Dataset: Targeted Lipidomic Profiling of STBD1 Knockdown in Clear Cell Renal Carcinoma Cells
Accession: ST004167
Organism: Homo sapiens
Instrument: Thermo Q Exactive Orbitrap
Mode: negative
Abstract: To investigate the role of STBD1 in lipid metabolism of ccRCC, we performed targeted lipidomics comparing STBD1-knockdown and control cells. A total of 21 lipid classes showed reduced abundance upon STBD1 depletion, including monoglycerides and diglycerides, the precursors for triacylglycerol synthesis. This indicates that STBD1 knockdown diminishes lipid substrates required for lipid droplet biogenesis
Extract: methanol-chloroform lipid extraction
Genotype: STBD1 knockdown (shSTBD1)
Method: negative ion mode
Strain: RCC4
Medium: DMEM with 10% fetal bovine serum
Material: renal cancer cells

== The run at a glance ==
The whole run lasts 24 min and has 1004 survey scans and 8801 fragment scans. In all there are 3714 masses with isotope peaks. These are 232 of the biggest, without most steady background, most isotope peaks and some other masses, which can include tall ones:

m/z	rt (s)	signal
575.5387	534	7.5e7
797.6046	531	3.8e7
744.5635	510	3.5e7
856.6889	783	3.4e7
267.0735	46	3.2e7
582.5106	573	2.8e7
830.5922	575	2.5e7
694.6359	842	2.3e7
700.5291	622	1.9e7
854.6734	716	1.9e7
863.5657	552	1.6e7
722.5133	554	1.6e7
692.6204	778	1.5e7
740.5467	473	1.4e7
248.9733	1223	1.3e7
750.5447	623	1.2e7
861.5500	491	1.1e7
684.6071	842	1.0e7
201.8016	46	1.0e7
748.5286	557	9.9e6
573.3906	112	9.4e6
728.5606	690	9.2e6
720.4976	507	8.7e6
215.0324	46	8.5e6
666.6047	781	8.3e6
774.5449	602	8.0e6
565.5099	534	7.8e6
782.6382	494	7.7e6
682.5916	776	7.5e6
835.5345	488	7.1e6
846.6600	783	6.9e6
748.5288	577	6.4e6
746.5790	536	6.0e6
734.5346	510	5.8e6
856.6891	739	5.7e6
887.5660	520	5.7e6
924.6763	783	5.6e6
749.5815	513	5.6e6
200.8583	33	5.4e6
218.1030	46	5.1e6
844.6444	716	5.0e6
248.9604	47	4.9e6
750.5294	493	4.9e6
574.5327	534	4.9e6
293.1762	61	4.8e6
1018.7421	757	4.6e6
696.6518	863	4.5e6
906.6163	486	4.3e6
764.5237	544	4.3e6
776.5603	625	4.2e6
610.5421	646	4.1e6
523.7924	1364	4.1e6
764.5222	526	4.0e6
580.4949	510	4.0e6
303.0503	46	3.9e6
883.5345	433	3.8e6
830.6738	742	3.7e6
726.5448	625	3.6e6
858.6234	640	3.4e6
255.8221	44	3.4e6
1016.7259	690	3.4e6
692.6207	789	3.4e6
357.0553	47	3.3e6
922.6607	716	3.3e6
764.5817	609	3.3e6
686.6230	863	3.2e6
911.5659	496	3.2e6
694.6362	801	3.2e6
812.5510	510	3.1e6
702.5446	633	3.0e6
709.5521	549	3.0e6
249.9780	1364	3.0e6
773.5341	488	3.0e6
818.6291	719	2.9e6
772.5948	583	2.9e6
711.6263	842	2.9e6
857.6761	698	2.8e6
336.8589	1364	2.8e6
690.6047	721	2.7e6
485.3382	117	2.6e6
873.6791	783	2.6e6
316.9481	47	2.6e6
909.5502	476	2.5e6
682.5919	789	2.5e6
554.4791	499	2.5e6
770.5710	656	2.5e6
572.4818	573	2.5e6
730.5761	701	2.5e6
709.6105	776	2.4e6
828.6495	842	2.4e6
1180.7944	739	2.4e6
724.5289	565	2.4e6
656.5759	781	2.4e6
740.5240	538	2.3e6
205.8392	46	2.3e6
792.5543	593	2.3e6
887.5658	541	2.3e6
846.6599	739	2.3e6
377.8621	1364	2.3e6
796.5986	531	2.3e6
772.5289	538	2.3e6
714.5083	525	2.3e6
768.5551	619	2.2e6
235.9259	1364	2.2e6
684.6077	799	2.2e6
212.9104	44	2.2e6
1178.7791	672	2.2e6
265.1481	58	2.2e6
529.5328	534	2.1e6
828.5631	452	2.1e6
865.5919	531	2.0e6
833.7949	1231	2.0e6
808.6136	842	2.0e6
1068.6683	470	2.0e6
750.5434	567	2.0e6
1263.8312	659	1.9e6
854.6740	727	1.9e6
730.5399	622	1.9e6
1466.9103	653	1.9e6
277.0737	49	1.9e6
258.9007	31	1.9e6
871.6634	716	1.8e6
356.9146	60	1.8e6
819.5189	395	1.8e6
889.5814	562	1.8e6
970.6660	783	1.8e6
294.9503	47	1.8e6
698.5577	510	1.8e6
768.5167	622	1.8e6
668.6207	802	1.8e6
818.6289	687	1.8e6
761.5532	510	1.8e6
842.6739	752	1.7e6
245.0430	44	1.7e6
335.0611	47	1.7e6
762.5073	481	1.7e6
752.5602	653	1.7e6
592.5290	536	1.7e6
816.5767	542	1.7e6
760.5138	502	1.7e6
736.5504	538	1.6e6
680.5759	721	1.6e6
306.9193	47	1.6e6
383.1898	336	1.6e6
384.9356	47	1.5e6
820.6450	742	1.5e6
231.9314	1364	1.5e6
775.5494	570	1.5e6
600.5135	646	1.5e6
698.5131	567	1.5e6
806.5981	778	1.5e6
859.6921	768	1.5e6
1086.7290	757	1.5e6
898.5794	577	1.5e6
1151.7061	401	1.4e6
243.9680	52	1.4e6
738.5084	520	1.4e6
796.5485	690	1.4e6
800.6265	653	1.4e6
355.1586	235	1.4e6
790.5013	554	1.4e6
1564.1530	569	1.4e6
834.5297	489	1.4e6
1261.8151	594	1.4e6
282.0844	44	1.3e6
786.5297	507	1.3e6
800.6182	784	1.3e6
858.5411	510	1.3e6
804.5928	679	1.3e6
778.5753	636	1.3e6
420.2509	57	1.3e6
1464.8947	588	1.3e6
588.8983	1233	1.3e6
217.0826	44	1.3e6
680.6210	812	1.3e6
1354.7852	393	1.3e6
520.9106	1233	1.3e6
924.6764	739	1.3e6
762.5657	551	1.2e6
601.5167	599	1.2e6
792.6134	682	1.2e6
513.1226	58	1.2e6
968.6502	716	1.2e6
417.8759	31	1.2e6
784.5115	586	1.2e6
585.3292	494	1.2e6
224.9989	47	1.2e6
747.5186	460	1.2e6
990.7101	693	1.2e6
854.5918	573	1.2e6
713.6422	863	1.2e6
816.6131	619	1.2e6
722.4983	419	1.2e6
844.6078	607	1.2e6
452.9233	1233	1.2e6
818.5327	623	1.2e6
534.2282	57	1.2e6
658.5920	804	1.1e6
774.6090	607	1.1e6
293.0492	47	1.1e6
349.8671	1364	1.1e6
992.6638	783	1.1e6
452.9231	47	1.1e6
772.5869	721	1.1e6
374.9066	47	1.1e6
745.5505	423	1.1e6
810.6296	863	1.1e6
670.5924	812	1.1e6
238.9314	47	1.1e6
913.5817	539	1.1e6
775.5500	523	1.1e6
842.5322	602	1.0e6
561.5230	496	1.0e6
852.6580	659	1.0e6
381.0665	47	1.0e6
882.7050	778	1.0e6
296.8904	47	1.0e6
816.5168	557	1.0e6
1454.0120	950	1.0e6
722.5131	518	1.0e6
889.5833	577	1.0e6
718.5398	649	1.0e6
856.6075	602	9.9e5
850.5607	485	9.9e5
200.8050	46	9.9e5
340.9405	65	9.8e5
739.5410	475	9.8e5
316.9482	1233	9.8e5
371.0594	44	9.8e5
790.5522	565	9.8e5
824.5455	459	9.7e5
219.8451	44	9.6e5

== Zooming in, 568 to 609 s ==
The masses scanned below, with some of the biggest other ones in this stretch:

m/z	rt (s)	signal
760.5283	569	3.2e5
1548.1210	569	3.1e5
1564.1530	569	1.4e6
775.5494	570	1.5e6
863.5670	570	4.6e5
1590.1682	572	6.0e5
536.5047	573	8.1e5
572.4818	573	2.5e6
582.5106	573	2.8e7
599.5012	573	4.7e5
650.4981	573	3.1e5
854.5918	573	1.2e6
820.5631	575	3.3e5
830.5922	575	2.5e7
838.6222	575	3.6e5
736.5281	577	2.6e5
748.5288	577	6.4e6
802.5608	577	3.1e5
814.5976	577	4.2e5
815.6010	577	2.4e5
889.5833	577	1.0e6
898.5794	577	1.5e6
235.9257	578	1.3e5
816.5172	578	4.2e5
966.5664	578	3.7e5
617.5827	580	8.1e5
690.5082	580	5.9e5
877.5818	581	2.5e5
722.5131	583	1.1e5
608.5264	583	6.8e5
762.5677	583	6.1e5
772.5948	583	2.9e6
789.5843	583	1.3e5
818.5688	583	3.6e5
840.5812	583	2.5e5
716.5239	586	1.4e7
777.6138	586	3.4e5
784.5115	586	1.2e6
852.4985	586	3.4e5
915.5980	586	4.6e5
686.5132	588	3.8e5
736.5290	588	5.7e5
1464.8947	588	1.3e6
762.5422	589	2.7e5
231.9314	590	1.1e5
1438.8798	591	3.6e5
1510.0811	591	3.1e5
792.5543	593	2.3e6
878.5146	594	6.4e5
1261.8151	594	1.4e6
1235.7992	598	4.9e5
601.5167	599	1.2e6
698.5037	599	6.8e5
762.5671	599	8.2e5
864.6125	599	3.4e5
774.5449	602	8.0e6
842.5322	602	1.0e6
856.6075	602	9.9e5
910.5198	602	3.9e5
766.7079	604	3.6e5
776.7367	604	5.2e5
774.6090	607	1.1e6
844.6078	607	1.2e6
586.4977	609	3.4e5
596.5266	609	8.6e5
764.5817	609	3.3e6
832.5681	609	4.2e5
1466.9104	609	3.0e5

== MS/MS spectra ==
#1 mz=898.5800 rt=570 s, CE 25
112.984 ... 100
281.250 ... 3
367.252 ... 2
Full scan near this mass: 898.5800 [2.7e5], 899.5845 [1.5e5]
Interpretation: The ion is C46H86NNaO12P-. This ion alone may not settle the call.

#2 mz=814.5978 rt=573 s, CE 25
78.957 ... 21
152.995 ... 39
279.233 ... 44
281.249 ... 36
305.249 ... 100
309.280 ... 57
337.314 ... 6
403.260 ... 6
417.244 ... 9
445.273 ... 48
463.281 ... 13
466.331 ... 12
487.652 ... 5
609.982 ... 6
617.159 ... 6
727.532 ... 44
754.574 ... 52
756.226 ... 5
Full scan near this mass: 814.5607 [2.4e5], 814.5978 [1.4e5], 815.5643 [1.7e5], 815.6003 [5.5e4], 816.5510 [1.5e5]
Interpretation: A weak lead: PC O-36:3, C44H84NO7P, [M+HCOO]-. The spectrum may be mixed.
Peaks: 754.574: C43H81NO7P- (C2H4O2 lost); 727.532: C44H74NO5P-•; 466.331: C23H49NO6P-; 445.273: C23H42O6P-; 417.244: C28H33O3-; 309.280: C20H37O2-; 305.249: C20H33O2-; 281.249: C18H33O2-; 279.233: C18H31O2-

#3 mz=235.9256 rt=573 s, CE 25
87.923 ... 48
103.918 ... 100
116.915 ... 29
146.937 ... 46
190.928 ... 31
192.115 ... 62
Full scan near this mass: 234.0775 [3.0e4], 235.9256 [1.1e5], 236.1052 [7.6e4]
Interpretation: Reads as inorganic or metal-containing ion.

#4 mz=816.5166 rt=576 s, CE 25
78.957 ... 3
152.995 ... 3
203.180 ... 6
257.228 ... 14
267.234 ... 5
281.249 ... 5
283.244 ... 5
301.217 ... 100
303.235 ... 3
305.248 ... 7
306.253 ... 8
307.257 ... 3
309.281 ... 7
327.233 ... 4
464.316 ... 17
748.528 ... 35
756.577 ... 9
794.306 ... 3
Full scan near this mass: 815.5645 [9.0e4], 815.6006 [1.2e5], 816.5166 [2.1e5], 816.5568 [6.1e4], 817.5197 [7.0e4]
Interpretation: Probably PE O-38:6, C43H76NO7P, as [M-H+HCOONa]-. This ion alone may not settle the call.
Peaks: 464.316: C30H42NO3-; 309.281: C20H37O2-; 305.248: C20H33O2-; 301.217: C20H29O2-; 283.244: C21H31-; 281.249: C18H33O2-; 257.228: C19H29-; 203.180: C15H23-

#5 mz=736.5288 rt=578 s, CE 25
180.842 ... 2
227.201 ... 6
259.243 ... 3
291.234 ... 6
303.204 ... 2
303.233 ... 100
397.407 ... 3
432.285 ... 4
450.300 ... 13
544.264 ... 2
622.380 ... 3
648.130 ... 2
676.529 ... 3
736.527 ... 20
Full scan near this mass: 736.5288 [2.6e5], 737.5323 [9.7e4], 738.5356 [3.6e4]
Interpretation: Best ion formula, uncertain: C42H75NO7P-.
Peaks: 736.527: C42H75NO7P- precursor; 303.233: C20H31O2-; 291.234: C19H31O2-; 227.201: C14H27O2-

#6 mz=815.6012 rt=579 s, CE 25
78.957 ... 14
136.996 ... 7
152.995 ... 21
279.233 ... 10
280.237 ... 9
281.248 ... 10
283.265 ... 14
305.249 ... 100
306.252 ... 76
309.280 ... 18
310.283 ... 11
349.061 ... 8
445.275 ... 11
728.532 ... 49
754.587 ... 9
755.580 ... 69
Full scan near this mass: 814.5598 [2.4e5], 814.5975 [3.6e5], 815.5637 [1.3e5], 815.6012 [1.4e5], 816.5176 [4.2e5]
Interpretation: Best ion formula, uncertain: C45H85NO9P-. What was isolated is the M+1 isotope of that ion.

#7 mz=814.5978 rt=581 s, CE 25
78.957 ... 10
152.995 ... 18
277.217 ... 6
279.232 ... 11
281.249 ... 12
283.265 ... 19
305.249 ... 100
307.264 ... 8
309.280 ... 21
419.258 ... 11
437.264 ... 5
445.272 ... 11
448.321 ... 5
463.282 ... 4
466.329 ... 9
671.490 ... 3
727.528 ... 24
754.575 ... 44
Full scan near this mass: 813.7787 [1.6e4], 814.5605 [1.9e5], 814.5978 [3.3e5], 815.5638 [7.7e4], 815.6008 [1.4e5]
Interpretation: A weak lead: PC O-36:3, C44H84NO7P, [M+HCOO]-.
Peaks: 754.575: C43H81NO7P- (C2H4O2 lost); 727.528: C41H76O8P- (C4H9NO lost); 466.329: C23H49NO6P-; 445.272: C23H42O6P-; 419.258: C21H40O6P-; 309.280: C20H37O2-; 307.264: C20H35O2-; 305.249: C20H33O2-; 283.265: C18H35O2-; 281.249: C18H33O2-; 279.232: C18H31O2-; 277.217: C18H29O2-; 152.995: C3H6O5P-

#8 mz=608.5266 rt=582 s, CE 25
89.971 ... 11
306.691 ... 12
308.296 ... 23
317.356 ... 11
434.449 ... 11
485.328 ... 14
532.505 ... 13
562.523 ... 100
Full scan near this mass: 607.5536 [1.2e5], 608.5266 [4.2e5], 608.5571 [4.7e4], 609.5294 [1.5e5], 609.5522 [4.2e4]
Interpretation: The ion is C37H70NO5-.

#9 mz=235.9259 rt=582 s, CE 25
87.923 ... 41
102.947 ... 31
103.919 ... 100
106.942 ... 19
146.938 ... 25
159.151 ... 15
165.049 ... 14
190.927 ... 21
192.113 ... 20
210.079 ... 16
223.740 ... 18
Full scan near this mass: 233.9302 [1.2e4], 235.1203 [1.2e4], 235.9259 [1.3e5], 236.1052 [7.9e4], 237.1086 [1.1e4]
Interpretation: Reads as inorganic or metal-containing ion.

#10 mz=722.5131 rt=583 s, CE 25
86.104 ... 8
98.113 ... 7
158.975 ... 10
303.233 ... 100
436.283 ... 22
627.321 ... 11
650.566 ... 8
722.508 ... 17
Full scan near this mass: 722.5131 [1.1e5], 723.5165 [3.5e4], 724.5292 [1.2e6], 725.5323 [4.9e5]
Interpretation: [M-H]- of PE O-36:5, C41H74NO7P. This scan alone may not settle the call.
Peaks: 722.508: C41H73NO7P- precursor; 436.283: C21H43NO6P-; 303.233: C20H31O2-

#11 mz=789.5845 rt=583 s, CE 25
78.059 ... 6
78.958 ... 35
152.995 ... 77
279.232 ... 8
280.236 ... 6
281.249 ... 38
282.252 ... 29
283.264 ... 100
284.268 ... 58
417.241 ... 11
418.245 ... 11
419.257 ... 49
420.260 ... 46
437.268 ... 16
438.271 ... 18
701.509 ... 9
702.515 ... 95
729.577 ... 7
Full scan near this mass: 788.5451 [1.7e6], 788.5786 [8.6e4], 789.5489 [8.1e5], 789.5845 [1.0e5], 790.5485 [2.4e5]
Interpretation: Best ion formula, uncertain: C43H83NO9P-. What was isolated is the M+1 isotope of that ion. The spectrum may be mixed.

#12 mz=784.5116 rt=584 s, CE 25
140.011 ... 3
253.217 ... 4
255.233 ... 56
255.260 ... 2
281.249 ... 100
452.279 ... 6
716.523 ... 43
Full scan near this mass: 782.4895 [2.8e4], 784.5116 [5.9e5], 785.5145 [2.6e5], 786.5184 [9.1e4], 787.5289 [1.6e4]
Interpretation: Probably PE 34:1, C39H76NO8P, as [M-H+HCOONa]-. This ion alone may not settle the call.
Peaks: 452.279: C21H43NO7P-; 281.249: C18H33O2-; 255.233: C16H31O2-

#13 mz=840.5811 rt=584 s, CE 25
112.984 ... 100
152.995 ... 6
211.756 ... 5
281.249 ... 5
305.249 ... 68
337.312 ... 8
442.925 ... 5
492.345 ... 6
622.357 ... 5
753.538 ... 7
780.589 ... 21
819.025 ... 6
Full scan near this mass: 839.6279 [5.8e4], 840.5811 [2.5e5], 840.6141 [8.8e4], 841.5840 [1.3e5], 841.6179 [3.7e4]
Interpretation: Best ion formula, uncertain: C44H83NNaO12-. This ion alone may not settle the call.

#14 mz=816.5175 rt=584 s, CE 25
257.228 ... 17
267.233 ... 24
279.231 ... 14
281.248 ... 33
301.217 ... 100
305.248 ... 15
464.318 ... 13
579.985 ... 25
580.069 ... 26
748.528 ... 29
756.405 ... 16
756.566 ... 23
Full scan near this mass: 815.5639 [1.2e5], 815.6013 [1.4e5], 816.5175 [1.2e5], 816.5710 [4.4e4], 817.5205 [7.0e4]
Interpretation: Probably PE O-38:6, C43H76NO7P, as [M-H+HCOONa]-. This ion alone may not settle the call.
Peaks: 464.318: C30H42NO3-; 305.248: C20H33O2-; 301.217: C20H29O2-; 281.248: C18H33O2-; 279.231: C16H32NaO2-; 267.233: C17H31O2-; 257.228: C19H29-

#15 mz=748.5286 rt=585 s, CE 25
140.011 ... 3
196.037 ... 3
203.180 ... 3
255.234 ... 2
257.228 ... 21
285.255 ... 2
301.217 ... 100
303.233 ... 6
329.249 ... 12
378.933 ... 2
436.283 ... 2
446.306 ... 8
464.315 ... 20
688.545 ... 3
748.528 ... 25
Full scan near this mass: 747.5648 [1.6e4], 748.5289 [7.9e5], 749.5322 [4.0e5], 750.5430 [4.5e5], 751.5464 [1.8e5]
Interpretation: Elutes with scan 4, and together they fit one molecule, C43H76NO7P, as [M-H+HCOONa]- there and [M-H]- here. The ion is then C43H75NO7P-.
Peaks: 748.528: C43H75NO7P- precursor; 464.315: C23H47NO6P-; 329.249: C22H33O2-; 303.233: C20H31O2-; 301.217: C20H29O2-; 257.228: C19H29-

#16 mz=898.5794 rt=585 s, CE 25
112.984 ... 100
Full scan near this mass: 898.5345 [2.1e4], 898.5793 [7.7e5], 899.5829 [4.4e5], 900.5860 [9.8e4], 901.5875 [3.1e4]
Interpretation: The ion is C46H86NNaO12P-. This ion alone may not settle the call.

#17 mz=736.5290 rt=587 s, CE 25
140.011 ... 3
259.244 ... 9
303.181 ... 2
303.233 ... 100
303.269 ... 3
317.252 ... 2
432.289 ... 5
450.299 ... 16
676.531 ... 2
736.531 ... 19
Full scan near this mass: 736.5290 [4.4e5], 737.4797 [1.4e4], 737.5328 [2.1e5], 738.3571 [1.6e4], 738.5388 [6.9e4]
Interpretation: Best ion formula, uncertain: C42H75NO7P-.
Peaks: 736.531: C42H75NO7P- precursor; 450.299: C22H45NO6P-; 432.289: C22H43NO5P-; 303.233: C20H31O2-; 259.244: C19H31-

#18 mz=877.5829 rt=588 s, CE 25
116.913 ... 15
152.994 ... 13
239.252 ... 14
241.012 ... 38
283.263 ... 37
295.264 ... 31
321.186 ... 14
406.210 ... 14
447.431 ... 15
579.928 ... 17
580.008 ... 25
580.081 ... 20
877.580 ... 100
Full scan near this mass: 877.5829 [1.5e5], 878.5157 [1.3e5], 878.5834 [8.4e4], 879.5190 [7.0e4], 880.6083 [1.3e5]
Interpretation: Level 3: PI 18:0_19:1 | C46H87O13P | [M-H]-.
Peaks: 877.580: C46H86O13P- precursor; 321.186: C22H25O2-; 295.264: C19H35O2-; 283.263: C18H35O2-; 241.012: C6H10O8P-

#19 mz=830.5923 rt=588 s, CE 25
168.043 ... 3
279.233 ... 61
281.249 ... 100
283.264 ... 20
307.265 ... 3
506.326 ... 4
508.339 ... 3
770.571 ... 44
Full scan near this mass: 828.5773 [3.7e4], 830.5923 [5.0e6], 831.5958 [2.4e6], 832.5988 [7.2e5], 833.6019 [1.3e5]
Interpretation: Fragments are those of a phosphatidylcholine. Mass fits PC 18:1_18:1, C44H84NO8P, as [M+HCOO]-.
Peaks: 770.571: C43H81NO8P- (C2H4O2 lost); 506.326: C25H49NO7P-; 283.264: C18H35O2-; 281.249: C18H33O2-; 279.233: C18H31O2-

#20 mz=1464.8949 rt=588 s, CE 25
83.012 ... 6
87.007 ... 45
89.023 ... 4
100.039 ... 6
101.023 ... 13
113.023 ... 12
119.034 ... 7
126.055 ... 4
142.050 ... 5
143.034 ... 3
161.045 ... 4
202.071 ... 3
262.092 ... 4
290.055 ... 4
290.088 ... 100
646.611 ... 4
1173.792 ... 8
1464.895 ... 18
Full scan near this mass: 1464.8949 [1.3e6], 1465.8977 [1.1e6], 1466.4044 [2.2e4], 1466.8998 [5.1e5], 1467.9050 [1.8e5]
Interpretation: Likely formula C73H131N3O26 ([M-H]-, ion C73H130N3O26-).
Peaks: 1464.895: C73H130N3O26- precursor; 290.088: C11H16NO8-; 262.092: C10H16NO7-; 142.050: C6H8NO3-

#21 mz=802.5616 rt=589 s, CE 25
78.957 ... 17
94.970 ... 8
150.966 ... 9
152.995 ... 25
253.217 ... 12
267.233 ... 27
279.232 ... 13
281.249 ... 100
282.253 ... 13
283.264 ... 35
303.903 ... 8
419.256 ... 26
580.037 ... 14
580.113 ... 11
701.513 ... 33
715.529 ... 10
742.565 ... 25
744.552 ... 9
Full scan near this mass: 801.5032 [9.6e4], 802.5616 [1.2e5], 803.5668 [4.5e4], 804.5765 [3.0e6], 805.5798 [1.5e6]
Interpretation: Likely formula C43H82NO10P ([M-H]-, ion C43H81NO10P-). Likely class: Glycerophospholipids.
Peaks: 715.529: C40H76O8P- (C3H5NO2 lost); 701.513: C39H74O8P-; 419.256: C21H40O6P-; 283.264: C18H35O2-; 281.249: C18H33O2-; 267.233: C17H31O2-; 253.217: C16H29O2-; 152.995: C3H6O5P-

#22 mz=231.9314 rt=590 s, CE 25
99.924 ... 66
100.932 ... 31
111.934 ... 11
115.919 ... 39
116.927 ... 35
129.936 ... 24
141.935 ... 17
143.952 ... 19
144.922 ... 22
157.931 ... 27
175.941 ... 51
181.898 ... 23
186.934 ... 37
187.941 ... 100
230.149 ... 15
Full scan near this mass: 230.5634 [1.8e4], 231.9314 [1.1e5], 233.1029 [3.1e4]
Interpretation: Reads as inorganic or metal-containing ion.

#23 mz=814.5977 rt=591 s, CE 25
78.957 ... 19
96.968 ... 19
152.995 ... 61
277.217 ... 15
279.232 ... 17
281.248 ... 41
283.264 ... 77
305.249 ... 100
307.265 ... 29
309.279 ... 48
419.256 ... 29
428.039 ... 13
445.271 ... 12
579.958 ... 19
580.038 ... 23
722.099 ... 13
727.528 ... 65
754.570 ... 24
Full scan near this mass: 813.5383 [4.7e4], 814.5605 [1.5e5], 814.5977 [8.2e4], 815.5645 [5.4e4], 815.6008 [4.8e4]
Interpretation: A weak lead: PC O-36:3, C44H84NO7P, [M+HCOO]-. The spectrum may be mixed.
Peaks: 727.528: C41H76O8P- (C4H9NO lost); 419.256: C21H40O6P-; 309.279: C20H37O2-; 305.249: C20H33O2-; 283.264: C18H35O2-; 281.248: C18H33O2-; 279.232: C18H31O2-; 277.217: C18H29O2-; 152.995: C3H6O5P-

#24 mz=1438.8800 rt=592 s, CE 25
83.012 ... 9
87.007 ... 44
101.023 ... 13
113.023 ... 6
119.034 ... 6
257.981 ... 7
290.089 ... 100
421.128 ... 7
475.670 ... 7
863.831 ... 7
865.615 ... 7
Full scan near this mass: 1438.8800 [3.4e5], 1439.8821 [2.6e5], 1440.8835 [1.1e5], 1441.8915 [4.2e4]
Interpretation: Likely formula C71H129N3O26 ([M-H]-, ion C71H128N3O26-).
Peaks: 290.089: C11H16NO8-

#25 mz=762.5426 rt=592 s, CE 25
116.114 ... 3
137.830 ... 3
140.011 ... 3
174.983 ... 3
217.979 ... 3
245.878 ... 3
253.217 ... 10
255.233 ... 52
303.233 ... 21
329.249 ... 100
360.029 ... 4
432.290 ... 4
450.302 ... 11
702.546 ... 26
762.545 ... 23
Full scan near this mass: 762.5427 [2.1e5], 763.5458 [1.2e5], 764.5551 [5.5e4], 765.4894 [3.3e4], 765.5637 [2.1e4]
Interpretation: Best ion formula, uncertain: C44H77NO7P-.
Peaks: 762.545: C44H77NO7P- precursor; 329.249: C22H33O2-; 303.233: C20H31O2-; 255.233: C16H31O2-; 253.217: C16H29O2-

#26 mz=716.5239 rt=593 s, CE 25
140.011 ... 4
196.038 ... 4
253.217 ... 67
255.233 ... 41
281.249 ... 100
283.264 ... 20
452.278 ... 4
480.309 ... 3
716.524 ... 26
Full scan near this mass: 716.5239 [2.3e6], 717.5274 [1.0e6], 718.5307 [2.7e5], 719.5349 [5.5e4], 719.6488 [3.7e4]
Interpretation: Elutes with scan 12, and together they fit one molecule, C39H76NO8P, as [M-H+HCOONa]- there and [M-H]- here. Lipid: PE 34:1 (C39H76NO8P, [M-H]-).
Peaks: 716.524: C39H75NO8P- precursor; 283.264: C18H35O2-; 281.249: C18H33O2-; 255.233: C16H31O2-; 253.217: C16H29O2-

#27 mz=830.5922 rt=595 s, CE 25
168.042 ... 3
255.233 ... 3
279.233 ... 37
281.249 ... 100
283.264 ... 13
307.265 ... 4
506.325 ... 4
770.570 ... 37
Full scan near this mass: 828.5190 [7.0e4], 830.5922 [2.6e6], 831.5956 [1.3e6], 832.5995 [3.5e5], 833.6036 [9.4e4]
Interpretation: phosphatidylcholine; PC 18:1_18:1; C44H84NO8P; [M+HCOO]-. Chain lengths come from the fragments; sn-positions and double-bond positions are open.
Peaks: 770.570: C43H81NO8P- (C2H4O2 lost); 283.264: C18H35O2-; 281.249: C18H33O2-; 279.233: C18H31O2-

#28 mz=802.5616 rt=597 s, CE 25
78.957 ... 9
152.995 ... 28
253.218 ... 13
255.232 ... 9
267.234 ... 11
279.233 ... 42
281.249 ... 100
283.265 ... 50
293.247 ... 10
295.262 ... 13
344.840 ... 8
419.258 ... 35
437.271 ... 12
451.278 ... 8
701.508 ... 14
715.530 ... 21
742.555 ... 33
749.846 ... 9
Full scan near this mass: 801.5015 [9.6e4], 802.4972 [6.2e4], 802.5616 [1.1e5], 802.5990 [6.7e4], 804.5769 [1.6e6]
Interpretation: The ion is C43H81NO10P-.
Peaks: 715.530: C40H76O8P- (C3H5NO2 lost); 437.271: C28H37O4-; 419.258: C21H40O6P-; 283.265: C18H35O2-; 281.249: C18H33O2-; 279.233: C18H31O2-; 253.218: C16H29O2-; 152.995: C3H6O5P-

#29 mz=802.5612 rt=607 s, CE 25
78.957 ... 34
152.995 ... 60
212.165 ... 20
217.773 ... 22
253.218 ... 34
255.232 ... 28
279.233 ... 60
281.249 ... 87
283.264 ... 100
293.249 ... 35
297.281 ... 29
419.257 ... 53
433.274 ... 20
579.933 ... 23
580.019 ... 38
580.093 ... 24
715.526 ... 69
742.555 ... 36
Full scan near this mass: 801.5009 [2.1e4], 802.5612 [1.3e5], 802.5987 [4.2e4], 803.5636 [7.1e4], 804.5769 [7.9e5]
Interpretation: [M-H]- of PS 18:1_19:0, C43H82NO10P (rule-based lipid annotation). Double-bond positions are not determined.
Peaks: 433.274: C29H37O3-; 419.257: C21H40O6P-; 293.249: C19H33O2-; 283.264: C18H35O2-; 281.249: C18H33O2-; 279.233: C18H31O2-; 255.232: C16H31O2-; 212.165: C12H22NO2-; 152.995: C3H6O5P-

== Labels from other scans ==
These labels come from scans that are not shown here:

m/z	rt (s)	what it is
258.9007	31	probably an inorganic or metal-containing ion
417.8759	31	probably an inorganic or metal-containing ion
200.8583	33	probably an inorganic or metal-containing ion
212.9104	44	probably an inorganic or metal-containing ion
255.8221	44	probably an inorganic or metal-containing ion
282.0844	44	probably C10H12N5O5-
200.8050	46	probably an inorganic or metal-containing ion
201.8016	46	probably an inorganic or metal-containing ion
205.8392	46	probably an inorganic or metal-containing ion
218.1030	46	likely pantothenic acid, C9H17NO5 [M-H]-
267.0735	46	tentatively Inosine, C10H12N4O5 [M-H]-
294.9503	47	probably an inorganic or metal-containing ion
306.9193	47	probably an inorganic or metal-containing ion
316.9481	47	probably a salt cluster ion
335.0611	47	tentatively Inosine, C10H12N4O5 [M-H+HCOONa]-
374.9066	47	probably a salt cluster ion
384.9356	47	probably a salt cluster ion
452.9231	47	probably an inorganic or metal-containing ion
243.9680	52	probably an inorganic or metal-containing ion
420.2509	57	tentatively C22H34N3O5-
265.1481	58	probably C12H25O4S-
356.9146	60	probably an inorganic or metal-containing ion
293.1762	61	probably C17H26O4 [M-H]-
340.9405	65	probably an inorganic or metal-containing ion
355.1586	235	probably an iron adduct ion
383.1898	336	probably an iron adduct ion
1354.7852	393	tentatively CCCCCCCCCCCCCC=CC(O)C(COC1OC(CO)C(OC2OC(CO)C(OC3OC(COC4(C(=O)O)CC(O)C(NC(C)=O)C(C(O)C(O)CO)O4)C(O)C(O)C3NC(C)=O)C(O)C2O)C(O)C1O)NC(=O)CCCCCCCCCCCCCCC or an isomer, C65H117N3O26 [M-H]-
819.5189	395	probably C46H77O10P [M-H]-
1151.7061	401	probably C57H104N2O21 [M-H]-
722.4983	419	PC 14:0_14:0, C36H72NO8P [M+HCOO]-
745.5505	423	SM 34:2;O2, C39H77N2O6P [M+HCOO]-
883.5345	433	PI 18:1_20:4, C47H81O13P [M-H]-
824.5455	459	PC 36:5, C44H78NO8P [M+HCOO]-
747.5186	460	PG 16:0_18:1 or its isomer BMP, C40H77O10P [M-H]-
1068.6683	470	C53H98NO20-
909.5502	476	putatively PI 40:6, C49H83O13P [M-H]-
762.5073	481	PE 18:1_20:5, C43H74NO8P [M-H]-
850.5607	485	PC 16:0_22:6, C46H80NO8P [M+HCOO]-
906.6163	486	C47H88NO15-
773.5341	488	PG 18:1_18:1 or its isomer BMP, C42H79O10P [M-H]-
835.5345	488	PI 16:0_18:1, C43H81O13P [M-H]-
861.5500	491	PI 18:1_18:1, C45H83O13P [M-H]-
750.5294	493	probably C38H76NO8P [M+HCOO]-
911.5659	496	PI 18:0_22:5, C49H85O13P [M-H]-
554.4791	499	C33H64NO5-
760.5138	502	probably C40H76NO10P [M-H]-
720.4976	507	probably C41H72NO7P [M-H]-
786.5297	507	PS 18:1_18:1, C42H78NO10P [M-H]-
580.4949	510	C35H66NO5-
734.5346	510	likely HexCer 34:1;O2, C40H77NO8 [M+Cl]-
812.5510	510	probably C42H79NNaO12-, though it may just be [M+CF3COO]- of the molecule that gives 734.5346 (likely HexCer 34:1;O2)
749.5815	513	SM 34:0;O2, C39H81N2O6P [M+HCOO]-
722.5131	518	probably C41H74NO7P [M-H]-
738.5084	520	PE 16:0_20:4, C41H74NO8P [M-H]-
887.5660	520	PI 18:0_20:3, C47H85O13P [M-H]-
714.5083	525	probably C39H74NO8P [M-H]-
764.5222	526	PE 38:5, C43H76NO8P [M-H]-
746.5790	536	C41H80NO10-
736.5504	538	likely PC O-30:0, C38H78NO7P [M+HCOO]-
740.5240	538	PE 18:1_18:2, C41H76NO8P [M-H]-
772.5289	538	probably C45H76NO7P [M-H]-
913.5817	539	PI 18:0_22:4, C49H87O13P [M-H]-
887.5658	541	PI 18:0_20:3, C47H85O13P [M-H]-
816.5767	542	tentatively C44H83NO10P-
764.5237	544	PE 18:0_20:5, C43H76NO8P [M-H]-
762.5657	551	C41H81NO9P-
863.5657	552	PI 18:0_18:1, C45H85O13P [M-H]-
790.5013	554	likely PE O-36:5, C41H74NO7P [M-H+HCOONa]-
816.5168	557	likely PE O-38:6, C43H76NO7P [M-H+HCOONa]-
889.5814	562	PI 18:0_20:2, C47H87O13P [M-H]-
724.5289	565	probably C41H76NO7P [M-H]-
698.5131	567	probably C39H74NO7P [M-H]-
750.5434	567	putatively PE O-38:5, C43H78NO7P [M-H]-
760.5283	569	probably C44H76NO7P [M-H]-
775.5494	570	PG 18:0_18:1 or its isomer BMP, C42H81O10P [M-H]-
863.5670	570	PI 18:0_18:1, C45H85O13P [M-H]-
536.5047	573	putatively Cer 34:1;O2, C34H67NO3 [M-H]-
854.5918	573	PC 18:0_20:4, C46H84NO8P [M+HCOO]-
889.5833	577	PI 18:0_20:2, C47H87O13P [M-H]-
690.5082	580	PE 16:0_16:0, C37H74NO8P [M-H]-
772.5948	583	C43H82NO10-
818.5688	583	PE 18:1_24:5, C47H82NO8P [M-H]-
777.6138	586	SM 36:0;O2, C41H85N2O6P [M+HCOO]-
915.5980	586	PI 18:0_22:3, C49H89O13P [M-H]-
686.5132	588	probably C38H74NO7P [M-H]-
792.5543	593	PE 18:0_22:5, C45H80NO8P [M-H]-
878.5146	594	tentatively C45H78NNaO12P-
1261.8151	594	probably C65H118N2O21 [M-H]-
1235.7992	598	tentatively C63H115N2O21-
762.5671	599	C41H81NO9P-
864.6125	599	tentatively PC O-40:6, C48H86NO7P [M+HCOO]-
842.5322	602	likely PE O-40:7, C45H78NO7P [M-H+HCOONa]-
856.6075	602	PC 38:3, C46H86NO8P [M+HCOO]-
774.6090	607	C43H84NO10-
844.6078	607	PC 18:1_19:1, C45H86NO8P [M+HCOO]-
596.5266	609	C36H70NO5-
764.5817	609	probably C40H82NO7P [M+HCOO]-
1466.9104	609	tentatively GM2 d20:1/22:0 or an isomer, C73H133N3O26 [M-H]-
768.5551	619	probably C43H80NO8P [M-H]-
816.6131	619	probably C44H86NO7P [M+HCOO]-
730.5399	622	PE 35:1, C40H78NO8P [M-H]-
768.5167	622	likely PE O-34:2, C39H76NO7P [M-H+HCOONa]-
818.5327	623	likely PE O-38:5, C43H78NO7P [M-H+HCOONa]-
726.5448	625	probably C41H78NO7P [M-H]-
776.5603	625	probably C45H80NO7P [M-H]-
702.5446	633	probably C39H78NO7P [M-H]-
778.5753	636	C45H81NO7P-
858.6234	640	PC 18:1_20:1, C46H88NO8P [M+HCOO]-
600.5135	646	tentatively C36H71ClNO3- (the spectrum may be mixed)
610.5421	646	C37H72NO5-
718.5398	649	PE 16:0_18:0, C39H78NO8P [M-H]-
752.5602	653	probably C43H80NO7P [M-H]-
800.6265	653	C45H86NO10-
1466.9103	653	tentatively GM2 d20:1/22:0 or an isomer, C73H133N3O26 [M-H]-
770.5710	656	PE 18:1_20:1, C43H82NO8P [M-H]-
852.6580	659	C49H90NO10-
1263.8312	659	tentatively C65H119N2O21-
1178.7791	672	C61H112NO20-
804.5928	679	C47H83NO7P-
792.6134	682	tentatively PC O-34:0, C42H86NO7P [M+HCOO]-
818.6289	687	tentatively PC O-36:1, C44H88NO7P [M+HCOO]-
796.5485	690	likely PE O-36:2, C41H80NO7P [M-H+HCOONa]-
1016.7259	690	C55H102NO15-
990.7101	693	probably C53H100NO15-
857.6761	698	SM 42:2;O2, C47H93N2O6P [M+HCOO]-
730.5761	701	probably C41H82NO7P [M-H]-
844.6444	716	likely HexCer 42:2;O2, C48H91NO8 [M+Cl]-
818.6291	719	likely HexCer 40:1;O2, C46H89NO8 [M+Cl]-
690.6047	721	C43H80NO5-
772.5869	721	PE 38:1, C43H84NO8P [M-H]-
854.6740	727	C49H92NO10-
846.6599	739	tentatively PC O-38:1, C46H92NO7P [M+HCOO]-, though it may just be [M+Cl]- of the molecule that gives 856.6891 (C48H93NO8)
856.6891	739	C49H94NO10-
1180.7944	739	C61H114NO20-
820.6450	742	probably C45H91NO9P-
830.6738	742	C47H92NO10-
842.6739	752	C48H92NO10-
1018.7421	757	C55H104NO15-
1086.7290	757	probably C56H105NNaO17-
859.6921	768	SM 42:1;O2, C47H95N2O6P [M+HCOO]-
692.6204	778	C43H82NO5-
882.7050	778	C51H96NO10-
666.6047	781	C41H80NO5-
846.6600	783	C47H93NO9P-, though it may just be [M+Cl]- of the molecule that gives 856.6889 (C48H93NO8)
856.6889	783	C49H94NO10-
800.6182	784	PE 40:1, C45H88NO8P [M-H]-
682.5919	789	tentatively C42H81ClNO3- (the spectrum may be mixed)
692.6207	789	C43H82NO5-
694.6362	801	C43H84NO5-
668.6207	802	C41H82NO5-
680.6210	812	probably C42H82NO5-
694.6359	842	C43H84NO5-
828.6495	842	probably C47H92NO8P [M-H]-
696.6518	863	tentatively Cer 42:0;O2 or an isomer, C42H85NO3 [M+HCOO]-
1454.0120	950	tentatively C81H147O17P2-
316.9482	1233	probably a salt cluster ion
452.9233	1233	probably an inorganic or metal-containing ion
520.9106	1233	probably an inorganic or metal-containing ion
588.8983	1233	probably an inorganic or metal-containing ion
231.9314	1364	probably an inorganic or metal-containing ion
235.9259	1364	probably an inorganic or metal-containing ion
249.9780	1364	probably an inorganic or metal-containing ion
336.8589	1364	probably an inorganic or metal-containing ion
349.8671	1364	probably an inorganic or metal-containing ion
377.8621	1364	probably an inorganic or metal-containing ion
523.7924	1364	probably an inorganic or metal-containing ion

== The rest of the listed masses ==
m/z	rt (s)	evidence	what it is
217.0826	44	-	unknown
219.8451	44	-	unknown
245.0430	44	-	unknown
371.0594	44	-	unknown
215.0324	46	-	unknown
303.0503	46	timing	probably [M+Cl]- of the molecule that gives 267.0735 (tentatively Inosine)
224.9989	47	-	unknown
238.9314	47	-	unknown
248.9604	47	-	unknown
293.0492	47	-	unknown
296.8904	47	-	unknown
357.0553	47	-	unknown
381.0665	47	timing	probably [M+CF3COO]- of the molecule that gives 335.0611 (tentatively Inosine)
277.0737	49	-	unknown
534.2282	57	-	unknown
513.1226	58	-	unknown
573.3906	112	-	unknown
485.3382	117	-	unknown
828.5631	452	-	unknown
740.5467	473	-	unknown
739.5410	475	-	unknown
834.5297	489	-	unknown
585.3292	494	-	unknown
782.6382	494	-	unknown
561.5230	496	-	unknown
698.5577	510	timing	probably [M-H]- of the molecule that gives 734.5346 (likely HexCer 34:1;O2)
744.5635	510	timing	probably [M+HCOO]- of the molecule that gives 734.5346 (likely HexCer 34:1;O2)
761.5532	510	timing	probably [M+NO3]- of the molecule that gives 734.5346 (likely HexCer 34:1;O2)
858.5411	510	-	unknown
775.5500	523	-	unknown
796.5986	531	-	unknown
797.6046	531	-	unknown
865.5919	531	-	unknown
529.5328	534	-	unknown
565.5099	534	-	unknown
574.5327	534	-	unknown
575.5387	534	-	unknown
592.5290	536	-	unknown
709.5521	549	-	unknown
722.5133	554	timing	probably [M-H]- of the molecule that gives 790.5013 (likely PE O-36:5)
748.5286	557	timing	probably [M-H]- of the molecule that gives 816.5168 (likely PE O-38:6)
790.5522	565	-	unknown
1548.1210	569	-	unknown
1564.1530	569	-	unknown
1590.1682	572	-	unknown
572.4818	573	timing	probably [M+Cl]- of the molecule that gives 536.5047 (putatively Cer 34:1;O2)
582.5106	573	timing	probably [M+HCOO]- of the molecule that gives 536.5047 (putatively Cer 34:1;O2)
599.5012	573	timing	probably [M+NO3]- of the molecule that gives 536.5047 (putatively Cer 34:1;O2)
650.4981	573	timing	probably [M+CF3COO]- of the molecule that gives 536.5047 (putatively Cer 34:1;O2)
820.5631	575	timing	probably [M+Cl]- of the molecule that gives 830.5922 (PC 18:1_18:1)
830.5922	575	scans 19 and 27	PC 18:1_18:1, C44H84NO8P [M+HCOO]-
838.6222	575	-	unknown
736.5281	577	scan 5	tentatively C42H75NO7P-
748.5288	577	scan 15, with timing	probably [M-H]- of the molecule that gives 816.5172 (likely PE O-38:6)
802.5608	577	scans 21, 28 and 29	PS 18:1_19:0, C43H82NO10P [M-H]-
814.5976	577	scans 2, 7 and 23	tentatively PC O-36:3, C44H84NO7P [M+HCOO]- (the spectrum may be mixed)
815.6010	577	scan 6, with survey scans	probably an isotope peak of 814.5976
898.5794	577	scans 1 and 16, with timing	probably [M+HCOO+HCOONa]- of the molecule that gives 830.5922 (PC 18:1_18:1)
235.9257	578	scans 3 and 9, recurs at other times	probably an inorganic or metal-containing ion (perhaps background, or a peak's tail)
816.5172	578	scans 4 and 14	likely PE O-38:6, C43H76NO7P [M-H+HCOONa]-
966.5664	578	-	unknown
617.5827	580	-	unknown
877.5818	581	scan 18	PI 18:0_19:1, C46H87O13P [M-H]-
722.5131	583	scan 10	likely PE O-36:5, C41H74NO7P [M-H]-
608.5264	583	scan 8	probably C37H70NO5-
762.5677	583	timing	probably [M+Cl]- of the molecule that gives 772.5948 (C42H81NO8)
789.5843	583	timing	probably [M+NO3]- of the molecule that gives 772.5948 (C42H81NO8)
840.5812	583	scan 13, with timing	probably [M+HCOO+HCOONa]- of the molecule that gives 772.5948 (C42H81NO8)
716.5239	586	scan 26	PE 34:1, C39H76NO8P [M-H]-
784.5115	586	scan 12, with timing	probably [M-H+HCOONa]- of the molecule that gives 716.5239 (PE 34:1)
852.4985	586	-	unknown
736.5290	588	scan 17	tentatively C42H75NO7P-
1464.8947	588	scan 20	probably C73H131N3O26 [M-H]-
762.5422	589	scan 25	tentatively C44H77NO7P-
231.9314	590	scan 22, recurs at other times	probably an inorganic or metal-containing ion (perhaps background, or a peak's tail)
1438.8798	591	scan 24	probably C71H129N3O26 [M-H]-
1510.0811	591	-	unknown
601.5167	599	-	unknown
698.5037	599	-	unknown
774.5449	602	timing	probably [M-H]- of the molecule that gives 842.5322 (likely PE O-40:7)
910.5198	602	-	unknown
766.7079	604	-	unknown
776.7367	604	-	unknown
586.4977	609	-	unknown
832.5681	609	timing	probably [M+HCOO+HCOONa]- of the molecule that gives 764.5817 (C40H82NO7P)
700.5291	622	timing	probably [M-H]- of the molecule that gives 768.5167 (likely PE O-34:2)
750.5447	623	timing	probably [M-H]- of the molecule that gives 818.5327 (likely PE O-38:5)
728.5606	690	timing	probably [M-H]- of the molecule that gives 796.5485 (likely PE O-36:2)
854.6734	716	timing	probably [M+HCOO]- of the molecule that gives 844.6444 (likely HexCer 42:2;O2)
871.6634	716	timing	probably [M+NO3]- of the molecule that gives 844.6444 (likely HexCer 42:2;O2)
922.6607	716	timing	probably [M+CF3COO]- of the molecule that gives 844.6444 (likely HexCer 42:2;O2)
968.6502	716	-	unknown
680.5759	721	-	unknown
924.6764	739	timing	probably [M+HCOO+HCOONa]- of the molecule that gives 856.6891 (C48H93NO8)
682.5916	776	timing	probably [M+Cl]- of the molecule that gives 692.6204 (C42H81NO3)
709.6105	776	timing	probably [M+NO3]- of the molecule that gives 692.6204 (C42H81NO3)
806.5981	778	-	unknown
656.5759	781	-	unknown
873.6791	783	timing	probably [M+NO3]- of the molecule that gives 856.6889 (C48H93NO8)
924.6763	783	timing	probably [M+HCOO+HCOONa]- of the molecule that gives 856.6889 (C48H93NO8)
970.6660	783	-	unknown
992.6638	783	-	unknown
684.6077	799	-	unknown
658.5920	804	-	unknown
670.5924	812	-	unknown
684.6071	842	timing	probably [M+Cl]- of the molecule that gives 694.6359 (C42H83NO3)
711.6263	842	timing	probably [M+NO3]- of the molecule that gives 694.6359 (C42H83NO3)
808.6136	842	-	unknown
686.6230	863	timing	probably [M+Cl]- of the molecule that gives 696.6518 (tentatively Cer 42:0;O2 or an isomer)
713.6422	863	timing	probably [M+NO3]- of the molecule that gives 696.6518 (tentatively Cer 42:0;O2 or an isomer)
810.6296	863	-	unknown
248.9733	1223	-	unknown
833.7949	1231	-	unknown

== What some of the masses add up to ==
- At 46 s, 2 masses probably come from one molecule, tentatively Inosine (C10H12N4O5): 267.0735 [M-H]- and 303.0503 [M+Cl]-.
- At 47 s, 2 masses probably come from one molecule, tentatively Inosine (C10H12N4O5): 335.0611 [M-H+HCOONa]- and 381.0665 [M+CF3COO]-.
- At 510 s, 4 masses probably come from one molecule, likely HexCer 34:1;O2 (C40H77NO8): 734.5346 [M+Cl]-, 698.5577 [M-H]-, 744.5635 [M+HCOO]- and 761.5532 [M+NO3]-.
- At 554 s, 2 masses probably come from one molecule, likely PE O-36:5 (C41H74NO7P): 790.5013 [M-H+HCOONa]- and 722.5133 [M-H]-.
- At 557 s, 2 masses probably come from one molecule, likely PE O-38:6 (C43H76NO7P): 816.5168 [M-H+HCOONa]- and 748.5286 [M-H]-.
- At 573 s, 5 masses probably come from one molecule, putatively Cer 34:1;O2 (C34H67NO3): 536.5047 [M-H]-, 582.5106 [M+HCOO]-, 572.4818 [M+Cl]-, 599.5012 [M+NO3]- and 650.4981 [M+CF3COO]-.
- At 575 s, 3 masses probably come from one molecule, PC 18:1_18:1 (C44H84NO8P): 830.5922 [M+HCOO]-, 820.5631 [M+Cl]- and 898.5794 [M+HCOO+HCOONa]-.
- At 578 s, 2 masses probably come from one molecule, likely PE O-38:6 (C43H76NO7P): 816.5172 [M-H+HCOONa]- and 748.5288 [M-H]-.
- At 583 s, 4 masses probably come from one molecule, C42H81NO8: 772.5948 [M+HCOO]-, 762.5677 [M+Cl]-, 789.5843 [M+NO3]- and 840.5812 [M+HCOO+HCOONa]-.
- At 586 s, 2 masses probably come from one molecule, PE 34:1 (C39H76NO8P): 716.5239 [M-H]- and 784.5115 [M-H+HCOONa]-.
- At 602 s, 2 masses probably come from one molecule, likely PE O-40:7 (C45H78NO7P): 842.5322 [M-H+HCOONa]- and 774.5449 [M-H]-.
- At 609 s, 2 masses probably come from one molecule, C40H82NO7P: 764.5817 [M+HCOO]- and 832.5681 [M+HCOO+HCOONa]-.
- At 622 s, 2 masses probably come from one molecule, likely PE O-34:2 (C39H76NO7P): 768.5167 [M-H+HCOONa]- and 700.5291 [M-H]-.
- At 623 s, 2 masses probably come from one molecule, likely PE O-38:5 (C43H78NO7P): 818.5327 [M-H+HCOONa]- and 750.5447 [M-H]-.
- At 690 s, 2 masses probably come from one molecule, likely PE O-36:2 (C41H80NO7P): 796.5485 [M-H+HCOONa]- and 728.5606 [M-H]-.
- At 716 s, 4 masses probably come from one molecule, likely HexCer 42:2;O2 (C48H91NO8): 844.6444 [M+Cl]-, 854.6734 [M+HCOO]-, 871.6634 [M+NO3]- and 922.6607 [M+CF3COO]-.
- At 739 s, 2 masses probably come from one molecule, C48H93NO8: 856.6891 [M+HCOO]- and 924.6764 [M+HCOO+HCOONa]-.
- At 778 s, 3 masses probably come from one molecule, C42H81NO3: 692.6204 [M+HCOO]-, 682.5916 [M+Cl]- and 709.6105 [M+NO3]-.
- At 783 s, 3 masses probably come from one molecule, C48H93NO8: 856.6889 [M+HCOO]-, 873.6791 [M+NO3]- and 924.6763 [M+HCOO+HCOONa]-.
- At 842 s, 3 masses probably come from one molecule, C42H83NO3: 694.6359 [M+HCOO]-, 684.6071 [M+Cl]- and 711.6263 [M+NO3]-.
- At 863 s, 3 masses probably come from one molecule, tentatively Cer 42:0;O2 or an isomer (C42H85NO3): 696.6518 [M+HCOO]-, 686.6230 [M+Cl]- and 713.6422 [M+NO3]-.